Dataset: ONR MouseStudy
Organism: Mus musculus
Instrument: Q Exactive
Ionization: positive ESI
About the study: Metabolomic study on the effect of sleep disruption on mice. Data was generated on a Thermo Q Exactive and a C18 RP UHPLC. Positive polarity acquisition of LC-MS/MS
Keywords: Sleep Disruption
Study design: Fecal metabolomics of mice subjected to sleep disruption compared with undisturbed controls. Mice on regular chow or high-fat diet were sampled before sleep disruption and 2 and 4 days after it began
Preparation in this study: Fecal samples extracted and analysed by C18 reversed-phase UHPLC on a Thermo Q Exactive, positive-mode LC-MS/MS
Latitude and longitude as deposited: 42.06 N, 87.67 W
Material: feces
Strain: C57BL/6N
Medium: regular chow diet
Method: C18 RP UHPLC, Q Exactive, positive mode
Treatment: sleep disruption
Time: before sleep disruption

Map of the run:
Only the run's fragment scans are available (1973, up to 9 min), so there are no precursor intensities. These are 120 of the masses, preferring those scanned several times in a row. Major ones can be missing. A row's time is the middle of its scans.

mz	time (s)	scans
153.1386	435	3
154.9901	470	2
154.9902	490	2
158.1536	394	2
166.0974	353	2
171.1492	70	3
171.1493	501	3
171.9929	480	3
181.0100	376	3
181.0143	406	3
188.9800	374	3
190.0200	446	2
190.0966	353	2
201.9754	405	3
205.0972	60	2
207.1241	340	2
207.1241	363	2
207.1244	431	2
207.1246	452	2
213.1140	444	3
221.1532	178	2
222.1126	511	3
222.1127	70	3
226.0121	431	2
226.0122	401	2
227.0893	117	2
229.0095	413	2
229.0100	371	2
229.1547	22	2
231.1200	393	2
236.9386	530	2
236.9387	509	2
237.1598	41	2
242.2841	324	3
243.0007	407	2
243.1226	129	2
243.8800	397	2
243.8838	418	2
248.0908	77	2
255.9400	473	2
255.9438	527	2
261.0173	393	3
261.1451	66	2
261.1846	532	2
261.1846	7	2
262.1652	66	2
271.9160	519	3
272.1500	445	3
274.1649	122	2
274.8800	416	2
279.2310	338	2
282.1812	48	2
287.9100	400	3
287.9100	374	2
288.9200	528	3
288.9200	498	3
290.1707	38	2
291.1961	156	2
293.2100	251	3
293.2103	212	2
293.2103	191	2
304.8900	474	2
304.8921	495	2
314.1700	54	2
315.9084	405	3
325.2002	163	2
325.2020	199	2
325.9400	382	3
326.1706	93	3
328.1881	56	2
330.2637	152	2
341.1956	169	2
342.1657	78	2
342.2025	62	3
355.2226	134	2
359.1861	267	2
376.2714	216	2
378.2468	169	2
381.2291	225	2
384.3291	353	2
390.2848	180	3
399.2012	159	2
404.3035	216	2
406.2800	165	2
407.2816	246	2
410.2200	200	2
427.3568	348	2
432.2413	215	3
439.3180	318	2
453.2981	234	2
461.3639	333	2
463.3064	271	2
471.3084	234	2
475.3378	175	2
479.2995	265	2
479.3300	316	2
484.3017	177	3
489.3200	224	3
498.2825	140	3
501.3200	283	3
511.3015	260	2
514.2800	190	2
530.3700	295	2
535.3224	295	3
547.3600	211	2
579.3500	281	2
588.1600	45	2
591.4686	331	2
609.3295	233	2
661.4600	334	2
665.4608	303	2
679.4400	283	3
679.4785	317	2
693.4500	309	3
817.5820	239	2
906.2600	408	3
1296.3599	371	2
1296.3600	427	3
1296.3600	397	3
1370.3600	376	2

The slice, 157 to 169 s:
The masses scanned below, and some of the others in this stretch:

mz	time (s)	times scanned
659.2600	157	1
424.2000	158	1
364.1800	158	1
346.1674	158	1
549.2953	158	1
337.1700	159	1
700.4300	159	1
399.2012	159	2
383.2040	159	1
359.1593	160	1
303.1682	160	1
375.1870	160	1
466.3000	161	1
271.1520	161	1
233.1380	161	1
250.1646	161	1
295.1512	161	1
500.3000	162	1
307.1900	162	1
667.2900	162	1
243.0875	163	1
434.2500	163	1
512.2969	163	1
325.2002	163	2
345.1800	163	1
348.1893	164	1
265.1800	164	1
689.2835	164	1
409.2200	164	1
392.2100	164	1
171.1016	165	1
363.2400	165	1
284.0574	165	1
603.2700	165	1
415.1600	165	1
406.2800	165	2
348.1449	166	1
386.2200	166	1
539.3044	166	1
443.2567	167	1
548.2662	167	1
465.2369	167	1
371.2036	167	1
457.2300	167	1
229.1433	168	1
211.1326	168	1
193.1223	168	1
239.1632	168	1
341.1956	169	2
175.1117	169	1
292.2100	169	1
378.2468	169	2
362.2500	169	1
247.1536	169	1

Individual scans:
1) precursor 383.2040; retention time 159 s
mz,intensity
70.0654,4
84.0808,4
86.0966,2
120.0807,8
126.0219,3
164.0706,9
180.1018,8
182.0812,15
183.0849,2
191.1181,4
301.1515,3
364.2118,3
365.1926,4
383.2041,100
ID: Losses from the precursor: H2O to 365.1926. Low-mass fragments fit 120.0807 C8H10N+, 86.0966 C5H12N+, 84.0808 C5H10N+, 70.0654 C4H8N+. Often a marker: 120.0807 (phenylalanine immonium), 86.0966 (leucine or isoleucine immonium), 84.0808 (lysine or pipecolate immonium); isomers are possible.

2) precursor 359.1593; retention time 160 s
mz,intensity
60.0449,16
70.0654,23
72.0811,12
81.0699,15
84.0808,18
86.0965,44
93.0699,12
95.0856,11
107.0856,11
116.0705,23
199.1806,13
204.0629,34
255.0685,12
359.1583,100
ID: Ion C17H24N2NaO5+, likely [M+Na]+ of C17H24N2O5; structure open. This scan alone may not settle the call. (p = 0.71).
Peak formulas, by exact mass:
  60.0449 C2H6NO+
  70.0654 C4H8N+
  72.0811 C4H10N+
  81.0699 C6H9+
  84.0808 C5H10N+
  86.0965 C5H12N+
  93.0699 C7H9+
  95.0856 C7H11+
  107.0856 C8H11+
  116.0705 C5H10NO2+
  204.0629 C9H11NNaO3+
  359.1583 C17H24N2NaO5+ (precursor)

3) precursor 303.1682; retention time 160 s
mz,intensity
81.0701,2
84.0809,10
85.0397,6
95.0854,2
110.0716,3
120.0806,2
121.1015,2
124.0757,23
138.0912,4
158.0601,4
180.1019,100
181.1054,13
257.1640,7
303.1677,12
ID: Ion formula probably C17H23N2O3+. (p = 0.53).
Peak formulas, by exact mass:
  84.0809 C5H10N+
  85.0397 C3H5N2O+
  124.0757 C7H10NO+
  158.0601 C10H8NO+
  180.1019 C10H14NO2+
  257.1640 C16H21N2O+
  303.1677 C17H23N2O3+ (precursor)

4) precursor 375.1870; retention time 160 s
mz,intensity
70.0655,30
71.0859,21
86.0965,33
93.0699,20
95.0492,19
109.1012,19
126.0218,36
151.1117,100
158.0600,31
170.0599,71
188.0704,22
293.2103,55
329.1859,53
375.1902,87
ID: Ion formula probably C15H27N4O7+. The call may need more than this one scan. (p = 0.53).
Peak formulas, by exact mass:
  70.0655 C4H8N+
  71.0859 C5H11+
  86.0965 C5H12N+
  93.0699 C7H9+
  95.0492 C6H7O+
  109.1012 C8H13+
  151.1117 C10H15O+
  158.0600 C10H8NO+
  170.0599 C11H8NO+
  188.0704 C11H10NO2+
  375.1902 C15H27N4O7+ (precursor)

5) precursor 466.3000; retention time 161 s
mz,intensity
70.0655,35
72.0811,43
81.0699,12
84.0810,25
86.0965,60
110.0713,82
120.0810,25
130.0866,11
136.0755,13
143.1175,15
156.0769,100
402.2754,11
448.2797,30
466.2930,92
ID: Low-mass fragments fit 130.0866 C6H12NO2+, 120.0810 C8H10N+, 86.0965 C5H12N+, 84.0810 C5H10N+, 81.0699 C6H9+, 72.0811 C4H10N+, 70.0655 C4H8N+. Often a marker: 120.0810 (phenylalanine immonium), 86.0965 (leucine or isoleucine immonium), 84.0810 (lysine or pipecolate immonium); isomers are possible.

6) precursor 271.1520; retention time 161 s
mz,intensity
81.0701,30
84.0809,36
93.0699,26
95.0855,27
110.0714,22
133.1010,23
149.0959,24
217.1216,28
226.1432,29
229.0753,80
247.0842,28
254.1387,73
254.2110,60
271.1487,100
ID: Losses from the precursor: 3 H2O to 217.1216. Low-mass fragments fit 95.0855 C7H11+, 93.0699 C7H9+, 84.0809 C5H10N+, 81.0701 C6H9+. Often a marker: 84.0809 (lysine or pipecolate immonium); isomers are possible.

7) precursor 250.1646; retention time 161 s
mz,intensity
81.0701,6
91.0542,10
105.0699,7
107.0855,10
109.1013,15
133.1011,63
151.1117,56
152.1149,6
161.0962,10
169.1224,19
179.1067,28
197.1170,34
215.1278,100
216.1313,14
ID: Ion formula C11H24NO5+; adduct and structure open. (p = 1.00).
Peak formulas, by exact mass:
  81.0701 C6H9+
  91.0542 C7H7+
  105.0699 C8H9+
  107.0855 C8H11+
  109.1013 C8H13+
  151.1117 C10H15O+
  161.0962 C11H13O+
  169.1224 C10H17O2+
  179.1067 C11H15O2+
  197.1170 C11H17O3+
  215.1278 C11H19O4+

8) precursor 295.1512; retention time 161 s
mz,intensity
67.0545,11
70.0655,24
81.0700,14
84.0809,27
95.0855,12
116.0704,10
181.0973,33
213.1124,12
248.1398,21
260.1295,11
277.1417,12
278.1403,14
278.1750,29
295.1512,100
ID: Losses from the precursor: H2O to 277.1417. Low-mass fragments fit 116.0704 C5H10NO2+, 95.0855 C7H11+, 84.0809 C5H10N+, 81.0700 C6H9+, 70.0655 C4H8N+, 67.0545 C5H7+. Often a marker: 84.0809 (lysine or pipecolate immonium), 70.0655 (proline immonium); isomers are possible.

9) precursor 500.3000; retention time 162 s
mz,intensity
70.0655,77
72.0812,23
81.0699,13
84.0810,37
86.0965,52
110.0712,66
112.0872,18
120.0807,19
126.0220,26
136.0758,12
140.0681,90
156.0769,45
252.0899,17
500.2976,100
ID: Low-mass fragments fit 120.0807 C8H10N+, 86.0965 C5H12N+, 84.0810 C5H10N+, 81.0699 C6H9+, 72.0812 C4H10N+, 70.0655 C4H8N+. Often a marker: 120.0807 (phenylalanine immonium), 86.0965 (leucine or isoleucine immonium), 84.0810 (lysine or pipecolate immonium); isomers are possible.

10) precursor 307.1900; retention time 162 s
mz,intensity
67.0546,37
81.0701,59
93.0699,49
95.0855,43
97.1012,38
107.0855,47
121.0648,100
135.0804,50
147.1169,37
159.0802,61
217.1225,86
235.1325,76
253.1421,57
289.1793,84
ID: Formula only (level 4): ion C18H27O4+; adduct uncertain.
Peak formulas, by exact mass:
  67.0546 C5H7+
  81.0701 C6H9+
  93.0699 C7H9+
  95.0855 C7H11+
  97.1012 C7H13+
  107.0855 C8H11+
  121.0648 C8H9O+
  135.0804 C9H11O+
  147.1169 C11H15+
  159.0802 C11H11O+
  217.1225 C14H17O2+
  235.1325 C14H19O3+
  253.1421 C14H21O4+
  289.1793 C18H25O3+

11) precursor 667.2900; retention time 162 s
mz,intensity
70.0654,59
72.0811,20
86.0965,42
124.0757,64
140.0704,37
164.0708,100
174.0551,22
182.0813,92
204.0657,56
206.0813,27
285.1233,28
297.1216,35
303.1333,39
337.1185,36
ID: Low-mass fragments fit 86.0965 C5H12N+, 72.0811 C4H10N+, 70.0654 C4H8N+. Often a marker: 86.0965 (leucine or isoleucine immonium), 70.0654 (proline immonium); isomers are possible. Formula candidates: C28H47N2O16+ 0.11.

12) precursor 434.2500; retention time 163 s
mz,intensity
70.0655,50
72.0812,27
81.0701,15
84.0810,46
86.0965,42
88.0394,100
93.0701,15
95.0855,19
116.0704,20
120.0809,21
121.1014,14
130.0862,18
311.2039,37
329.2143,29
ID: Low-mass fragments fit 120.0809 C8H10N+, 116.0704 C5H10NO2+, 95.0855 C7H11+, 93.0701 C7H9+, 88.0394 C3H6NO2+, 86.0965 C5H12N+, 84.0810 C5H10N+, 81.0701 C6H9+, 72.0812 C4H10N+, 70.0655 C4H8N+. Often a marker: 120.0809 (phenylalanine immonium), 86.0965 (leucine or isoleucine immonium), 84.0810 (lysine or pipecolate immonium); isomers are possible.

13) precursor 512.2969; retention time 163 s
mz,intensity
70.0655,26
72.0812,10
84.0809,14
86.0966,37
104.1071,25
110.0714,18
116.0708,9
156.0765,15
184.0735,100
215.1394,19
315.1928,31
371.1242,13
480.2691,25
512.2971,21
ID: Losses from the precursor: CH4O to 480.2691. Low-mass fragments fit 116.0708 C5H10NO2+, 104.1071 C5H14NO+, 86.0966 C5H12N+, 84.0809 C5H10N+, 72.0812 C4H10N+, 70.0655 C4H8N+. Often a marker: 104.1071 (choline), 70.0655 (proline immonium); isomers are possible. Formula candidates: C25H42N3O8+ 0.10.

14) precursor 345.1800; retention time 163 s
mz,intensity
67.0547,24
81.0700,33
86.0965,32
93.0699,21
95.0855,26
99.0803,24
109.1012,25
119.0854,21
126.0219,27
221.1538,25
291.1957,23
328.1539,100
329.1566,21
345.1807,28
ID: Ion formula probably C19H25N2O4+. The call may need more than this one scan. (p = 0.71).
Peak formulas, by exact mass:
  67.0547 C5H7+
  81.0700 C6H9+
  86.0965 C5H12N+
  93.0699 C7H9+
  95.0855 C7H11+
  99.0803 C6H11O+
  109.1012 C8H13+
  119.0854 C9H11+
  221.1538 C14H21O2+
  328.1539 C19H22NO4+
  345.1807 C19H25N2O4+ (precursor)

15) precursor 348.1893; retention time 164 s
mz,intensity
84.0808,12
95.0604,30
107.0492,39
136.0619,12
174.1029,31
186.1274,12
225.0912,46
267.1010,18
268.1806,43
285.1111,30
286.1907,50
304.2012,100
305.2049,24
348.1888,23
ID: Losses from the precursor: CO2 to 304.2012. Low-mass fragments fit 95.0604 C5H7N2+, 84.0808 C5H10N+.

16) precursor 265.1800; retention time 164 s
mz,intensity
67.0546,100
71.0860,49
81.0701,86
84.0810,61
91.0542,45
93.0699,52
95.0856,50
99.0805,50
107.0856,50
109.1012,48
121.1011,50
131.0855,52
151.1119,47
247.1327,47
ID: Low-mass fragments fit 131.0855 C10H11+, 109.1012 C8H13+, 107.0856 C8H11+, 95.0856 C7H11+, 93.0699 C7H9+, 91.0542 C7H7+, 84.0810 C5H10N+, 81.0701 C6H9+, 71.0860 C5H11+, 67.0546 C5H7+. Often a marker: 91.0542 (benzyl or tropylium), 84.0810 (lysine or pipecolate immonium); isomers are possible.

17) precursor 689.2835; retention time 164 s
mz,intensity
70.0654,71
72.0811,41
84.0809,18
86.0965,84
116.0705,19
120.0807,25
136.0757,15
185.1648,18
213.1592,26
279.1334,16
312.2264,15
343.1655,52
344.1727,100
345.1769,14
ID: Low-mass fragments fit 120.0807 C8H10N+, 116.0705 C5H10NO2+, 86.0965 C5H12N+, 84.0809 C5H10N+, 72.0811 C4H10N+, 70.0654 C4H8N+. Often a marker: 120.0807 (phenylalanine immonium), 86.0965 (leucine or isoleucine immonium), 84.0809 (lysine or pipecolate immonium); isomers are possible.

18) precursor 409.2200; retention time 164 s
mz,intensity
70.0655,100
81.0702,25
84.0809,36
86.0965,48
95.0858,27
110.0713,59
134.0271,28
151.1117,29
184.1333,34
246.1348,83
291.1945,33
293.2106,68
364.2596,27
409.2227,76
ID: Low-mass fragments fit 95.0858 C7H11+, 86.0965 C5H12N+, 84.0809 C5H10N+, 81.0702 C6H9+, 70.0655 C4H8N+. Often a marker: 86.0965 (leucine or isoleucine immonium), 84.0809 (lysine or pipecolate immonium), 70.0655 (proline immonium); isomers are possible.

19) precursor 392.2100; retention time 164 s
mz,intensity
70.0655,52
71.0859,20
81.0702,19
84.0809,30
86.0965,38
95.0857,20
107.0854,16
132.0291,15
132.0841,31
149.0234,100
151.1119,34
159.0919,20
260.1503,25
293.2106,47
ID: Low-mass fragments fit 159.0919 C10H11N2+, 107.0854 C8H11+, 95.0857 C7H11+, 86.0965 C5H12N+, 84.0809 C5H10N+, 81.0702 C6H9+, 71.0859 C5H11+, 70.0655 C4H8N+. Often a marker: 159.0919 (tryptophan immonium), 86.0965 (leucine or isoleucine immonium), 84.0809 (lysine or pipecolate immonium); isomers are possible. Formula candidates: C18H34NO6S+ 0.34.

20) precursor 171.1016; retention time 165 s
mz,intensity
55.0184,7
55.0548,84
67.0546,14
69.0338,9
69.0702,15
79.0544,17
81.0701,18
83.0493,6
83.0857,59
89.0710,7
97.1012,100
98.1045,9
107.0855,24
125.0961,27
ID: Ion formula C9H15O3+; adduct and structure open. (p = 1.00). Likely class: Lactones.
Peak formulas, by exact mass:
  55.0184 C3H3O+
  55.0548 C4H7+
  67.0546 C5H7+
  69.0338 C4H5O+
  69.0702 C5H9+
  79.0544 C6H7+
  81.0701 C6H9+
  83.0493 C5H7O+
  83.0857 C6H11+
  97.1012 C7H13+
  107.0855 C8H11+
  125.0961 C8H13O+

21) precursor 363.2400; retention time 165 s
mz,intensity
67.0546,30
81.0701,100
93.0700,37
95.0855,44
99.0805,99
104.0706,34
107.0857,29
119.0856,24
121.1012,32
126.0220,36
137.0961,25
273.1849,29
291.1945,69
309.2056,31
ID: Low-mass fragments fit 119.0856 C9H11+, 107.0857 C8H11+, 104.0706 C4H10NO2+, 95.0855 C7H11+, 93.0700 C7H9+, 81.0701 C6H9+, 67.0546 C5H7+.

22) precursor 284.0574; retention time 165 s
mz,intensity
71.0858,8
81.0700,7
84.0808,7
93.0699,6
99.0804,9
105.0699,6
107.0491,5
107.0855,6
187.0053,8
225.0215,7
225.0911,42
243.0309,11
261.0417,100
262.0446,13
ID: Probably not a sample metabolite as such: iron adduct ion, FeC11H18NO4+. (p = 0.51)

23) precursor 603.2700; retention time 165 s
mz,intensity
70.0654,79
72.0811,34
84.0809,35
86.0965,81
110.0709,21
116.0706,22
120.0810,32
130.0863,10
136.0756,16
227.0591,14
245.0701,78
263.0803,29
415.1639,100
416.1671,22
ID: Low-mass fragments fit 120.0810 C8H10N+, 116.0706 C5H10NO2+, 110.0709 C5H8N3+, 86.0965 C5H12N+, 84.0809 C5H10N+, 72.0811 C4H10N+, 70.0654 C4H8N+. Often a marker: 120.0810 (phenylalanine immonium), 110.0709 (histidine immonium), 86.0965 (leucine or isoleucine immonium); isomers are possible.

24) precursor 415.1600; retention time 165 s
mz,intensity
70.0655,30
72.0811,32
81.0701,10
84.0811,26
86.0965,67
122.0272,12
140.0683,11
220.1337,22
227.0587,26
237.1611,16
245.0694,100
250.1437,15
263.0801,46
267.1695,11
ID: Low-mass fragments fit 86.0965 C5H12N+, 84.0811 C5H10N+, 81.0701 C6H9+, 72.0811 C4H10N+, 70.0655 C4H8N+. Often a marker: 86.0965 (leucine or isoleucine immonium), 84.0811 (lysine or pipecolate immonium), 70.0655 (proline immonium); isomers are possible. Formula candidates: C20H23N4O6+ 0.22.

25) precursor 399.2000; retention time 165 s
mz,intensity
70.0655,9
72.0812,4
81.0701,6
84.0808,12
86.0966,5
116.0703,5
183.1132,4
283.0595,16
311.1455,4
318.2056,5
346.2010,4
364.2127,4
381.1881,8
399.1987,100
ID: Losses from the precursor: H2O to 381.1881. Low-mass fragments fit 116.0703 C5H10NO2+, 86.0966 C5H12N+, 84.0808 C5H10N+, 81.0701 C6H9+, 72.0812 C4H10N+, 70.0655 C4H8N+. Often a marker: 86.0966 (leucine or isoleucine immonium), 84.0808 (lysine or pipecolate immonium), 70.0655 (proline immonium); isomers are possible.

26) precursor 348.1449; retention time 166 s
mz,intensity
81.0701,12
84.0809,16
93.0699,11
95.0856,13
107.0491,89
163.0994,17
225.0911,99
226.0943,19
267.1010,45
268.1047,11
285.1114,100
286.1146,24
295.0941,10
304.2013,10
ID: Ion C18H22NO6+, likely [M+NH4]+ of C18H18O6; structure open. (p = 0.98).
Peak formulas, by exact mass:
  81.0701 C6H9+
  93.0699 C7H9+
  95.0856 C7H11+
  107.0491 C7H7O+
  163.0994 C10H13NO+•
  225.0911 C15H13O2+
  267.1010 C17H15O3+
  285.1114 C17H17O4+

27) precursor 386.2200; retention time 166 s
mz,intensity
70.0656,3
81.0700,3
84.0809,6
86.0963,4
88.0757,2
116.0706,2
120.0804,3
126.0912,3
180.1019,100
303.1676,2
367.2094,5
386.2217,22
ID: Low-mass fragments fit 84.0809 C5H10N+. Formula candidates: C18H33N3O4P+ 0.11.

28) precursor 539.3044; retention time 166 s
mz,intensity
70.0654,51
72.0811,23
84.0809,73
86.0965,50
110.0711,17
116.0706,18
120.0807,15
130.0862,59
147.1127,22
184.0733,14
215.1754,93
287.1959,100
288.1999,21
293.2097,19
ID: Low-mass fragments fit 147.1127 C6H15N2O2+, 120.0807 C8H10N+, 116.0706 C5H10NO2+, 86.0965 C5H12N+, 84.0809 C5H10N+, 72.0811 C4H10N+, 70.0654 C4H8N+. Often a marker: 84.0809 (lysine or pipecolate immonium), 70.0654 (proline immonium); isomers are possible.

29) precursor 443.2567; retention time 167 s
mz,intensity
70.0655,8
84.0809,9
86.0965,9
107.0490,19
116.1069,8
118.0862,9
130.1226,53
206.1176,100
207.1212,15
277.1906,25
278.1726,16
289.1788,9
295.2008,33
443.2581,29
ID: Ion C25H35N2O5+, likely [M+H]+ of C25H34N2O5; structure open. (p = 0.79).
Peak formulas, by exact mass:
  70.0655 C4H8N+
  84.0809 C5H10N+
  86.0965 C5H12N+
  107.0490 C7H7O+
  116.1069 C6H14NO+
  118.0862 C5H12NO2+
  130.1226 C7H16NO+
  206.1176 C12H16NO2+
  277.1906 C16H25N2O2+
  289.1788 C18H25O3+
  295.2008 C16H27N2O3+
  443.2581 C25H35N2O5+ (precursor)
Ranked candidates for C25H34N2O5 [M+H]+:
  O=C(CCc1ccc(O)cc1)NCCCN(CCCCO)C(=O)CCc1ccc(O)cc1 (in silico), p=0.18
  something else, p=0.82

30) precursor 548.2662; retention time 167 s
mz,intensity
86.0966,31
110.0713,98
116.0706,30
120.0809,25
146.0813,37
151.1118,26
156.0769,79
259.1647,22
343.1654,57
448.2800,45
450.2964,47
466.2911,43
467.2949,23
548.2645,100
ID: Low-mass fragments fit 146.0813 C6H12NO3+, 120.0809 C8H10N+, 116.0706 C5H10NO2+, 86.0966 C5H12N+. Often a marker: 120.0809 (phenylalanine immonium), 86.0966 (leucine or isoleucine immonium); isomers are possible.

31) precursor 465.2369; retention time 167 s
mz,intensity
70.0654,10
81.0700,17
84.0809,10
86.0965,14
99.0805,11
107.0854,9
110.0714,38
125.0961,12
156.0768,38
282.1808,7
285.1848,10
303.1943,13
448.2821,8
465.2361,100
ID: Appears at about the same time as scan 29, and the two masses fit one molecule, C25H34N2O5, as [M+H]+ there and [M+Na]+ here. So this ion is probably C25H34N2NaO5+.
Peak formulas, by exact mass:
  70.0654 C4H8N+
  81.0700 C6H9+
  84.0809 C5H10N+
  86.0965 C5H12N+
  99.0805 C6H11O+
  107.0854 C8H11+
  125.0961 C8H13O+
  285.1848 C19H25O2+
  465.2361 C25H34N2NaO5+ (precursor)

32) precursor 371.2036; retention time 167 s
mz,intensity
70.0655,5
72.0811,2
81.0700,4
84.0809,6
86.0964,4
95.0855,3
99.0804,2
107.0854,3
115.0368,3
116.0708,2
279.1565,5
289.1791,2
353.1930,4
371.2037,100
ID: Losses from the precursor: H2O to 353.1930. Low-mass fragments fit 116.0708 C5H10NO2+, 107.0854 C8H11+, 95.0855 C7H11+, 86.0964 C5H12N+, 84.0809 C5H10N+, 81.0700 C6H9+, 72.0811 C4H10N+, 70.0655 C4H8N+. Often a marker: 86.0964 (leucine or isoleucine immonium), 84.0809 (lysine or pipecolate immonium), 70.0655 (proline immonium); isomers are possible.

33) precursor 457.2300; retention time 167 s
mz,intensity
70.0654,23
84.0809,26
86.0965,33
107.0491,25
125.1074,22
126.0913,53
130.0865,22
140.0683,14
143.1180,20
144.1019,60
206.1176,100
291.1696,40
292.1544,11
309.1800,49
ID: Low-mass fragments fit 125.1074 C7H13N2+, 86.0965 C5H12N+, 84.0809 C5H10N+, 70.0654 C4H8N+. Often a marker: 86.0965 (leucine or isoleucine immonium), 84.0809 (lysine or pipecolate immonium), 70.0654 (proline immonium); isomers are possible.

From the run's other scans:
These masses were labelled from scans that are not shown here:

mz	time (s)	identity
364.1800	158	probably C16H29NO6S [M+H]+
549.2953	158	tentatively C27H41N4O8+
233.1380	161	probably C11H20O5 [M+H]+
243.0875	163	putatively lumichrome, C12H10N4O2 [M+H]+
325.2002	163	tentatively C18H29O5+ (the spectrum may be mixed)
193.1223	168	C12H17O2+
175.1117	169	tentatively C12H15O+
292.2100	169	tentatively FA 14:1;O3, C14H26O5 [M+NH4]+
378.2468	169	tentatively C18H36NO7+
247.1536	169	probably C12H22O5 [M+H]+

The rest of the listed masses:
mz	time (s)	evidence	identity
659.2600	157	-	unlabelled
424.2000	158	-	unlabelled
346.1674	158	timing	probably [M+H-H2O]+ of the molecule that gives 364.1800 (C16H29NO6S)
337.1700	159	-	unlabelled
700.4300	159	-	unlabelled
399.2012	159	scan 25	unlabelled
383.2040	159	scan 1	unlabelled
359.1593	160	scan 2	probably C17H24N2O5 [M+Na]+
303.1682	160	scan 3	tentatively C17H23N2O3+
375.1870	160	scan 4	tentatively C15H27N4O7+
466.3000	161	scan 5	unlabelled
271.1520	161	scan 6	unlabelled
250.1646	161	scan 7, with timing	probably [M+NH4]+ of the molecule that gives 233.1380 (C11H20O5)
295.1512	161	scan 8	unlabelled
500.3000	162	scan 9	unlabelled
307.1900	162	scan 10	C18H27O4+
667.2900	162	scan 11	unlabelled
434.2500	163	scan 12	unlabelled
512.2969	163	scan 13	unlabelled
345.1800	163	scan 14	tentatively C19H25N2O4+
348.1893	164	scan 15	unlabelled
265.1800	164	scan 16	unlabelled
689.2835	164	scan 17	unlabelled
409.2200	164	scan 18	unlabelled
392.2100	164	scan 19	unlabelled
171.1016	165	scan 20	C9H15O3+
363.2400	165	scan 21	unlabelled
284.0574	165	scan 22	probably an iron adduct ion
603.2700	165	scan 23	unlabelled
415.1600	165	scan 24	unlabelled
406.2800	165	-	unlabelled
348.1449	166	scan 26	probably C18H18O6 [M+NH4]+
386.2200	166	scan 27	unlabelled
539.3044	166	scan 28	unlabelled
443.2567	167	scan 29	probably C25H34N2O5 [M+H]+
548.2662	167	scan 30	unlabelled
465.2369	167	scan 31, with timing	probably [M+Na]+ of the molecule that gives 443.2567 (C25H34N2O5)
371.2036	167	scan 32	unlabelled
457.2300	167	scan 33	unlabelled
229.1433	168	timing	probably [M+H-H2O]+ of the molecule that gives 247.1536 (C12H22O5)
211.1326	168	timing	probably [M+H-2H2O]+ of the molecule that gives 247.1536 (C12H22O5)
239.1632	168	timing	probably [M+H-2H2O]+ of the molecule that gives 292.2100 (tentatively FA 14:1;O3)
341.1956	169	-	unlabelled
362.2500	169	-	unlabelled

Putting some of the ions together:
- At 158 s, 2 masses probably come from one molecule, C16H29NO6S: 364.1800 [M+H]+ and 346.1674 [M+H-H2O]+.
- At 161 s, 2 masses probably come from one molecule, C11H20O5: 233.1380 [M+H]+ and 250.1646 [M+NH4]+.
- At 167 s, 2 masses probably come from one molecule, C25H34N2O5: 443.2567 [M+H]+ and 465.2369 [M+Na]+.
- At 169 s, 2 masses probably come from one molecule, tentatively FA 14:1;O3 (C14H26O5): 292.2100 [M+NH4]+ and 239.1632 [M+H-2H2O]+.
- At 169 s, 3 masses probably come from one molecule, C12H22O5: 247.1536 [M+H]+, 229.1433 [M+H-H2O]+ and 211.1326 [M+H-2H2O]+.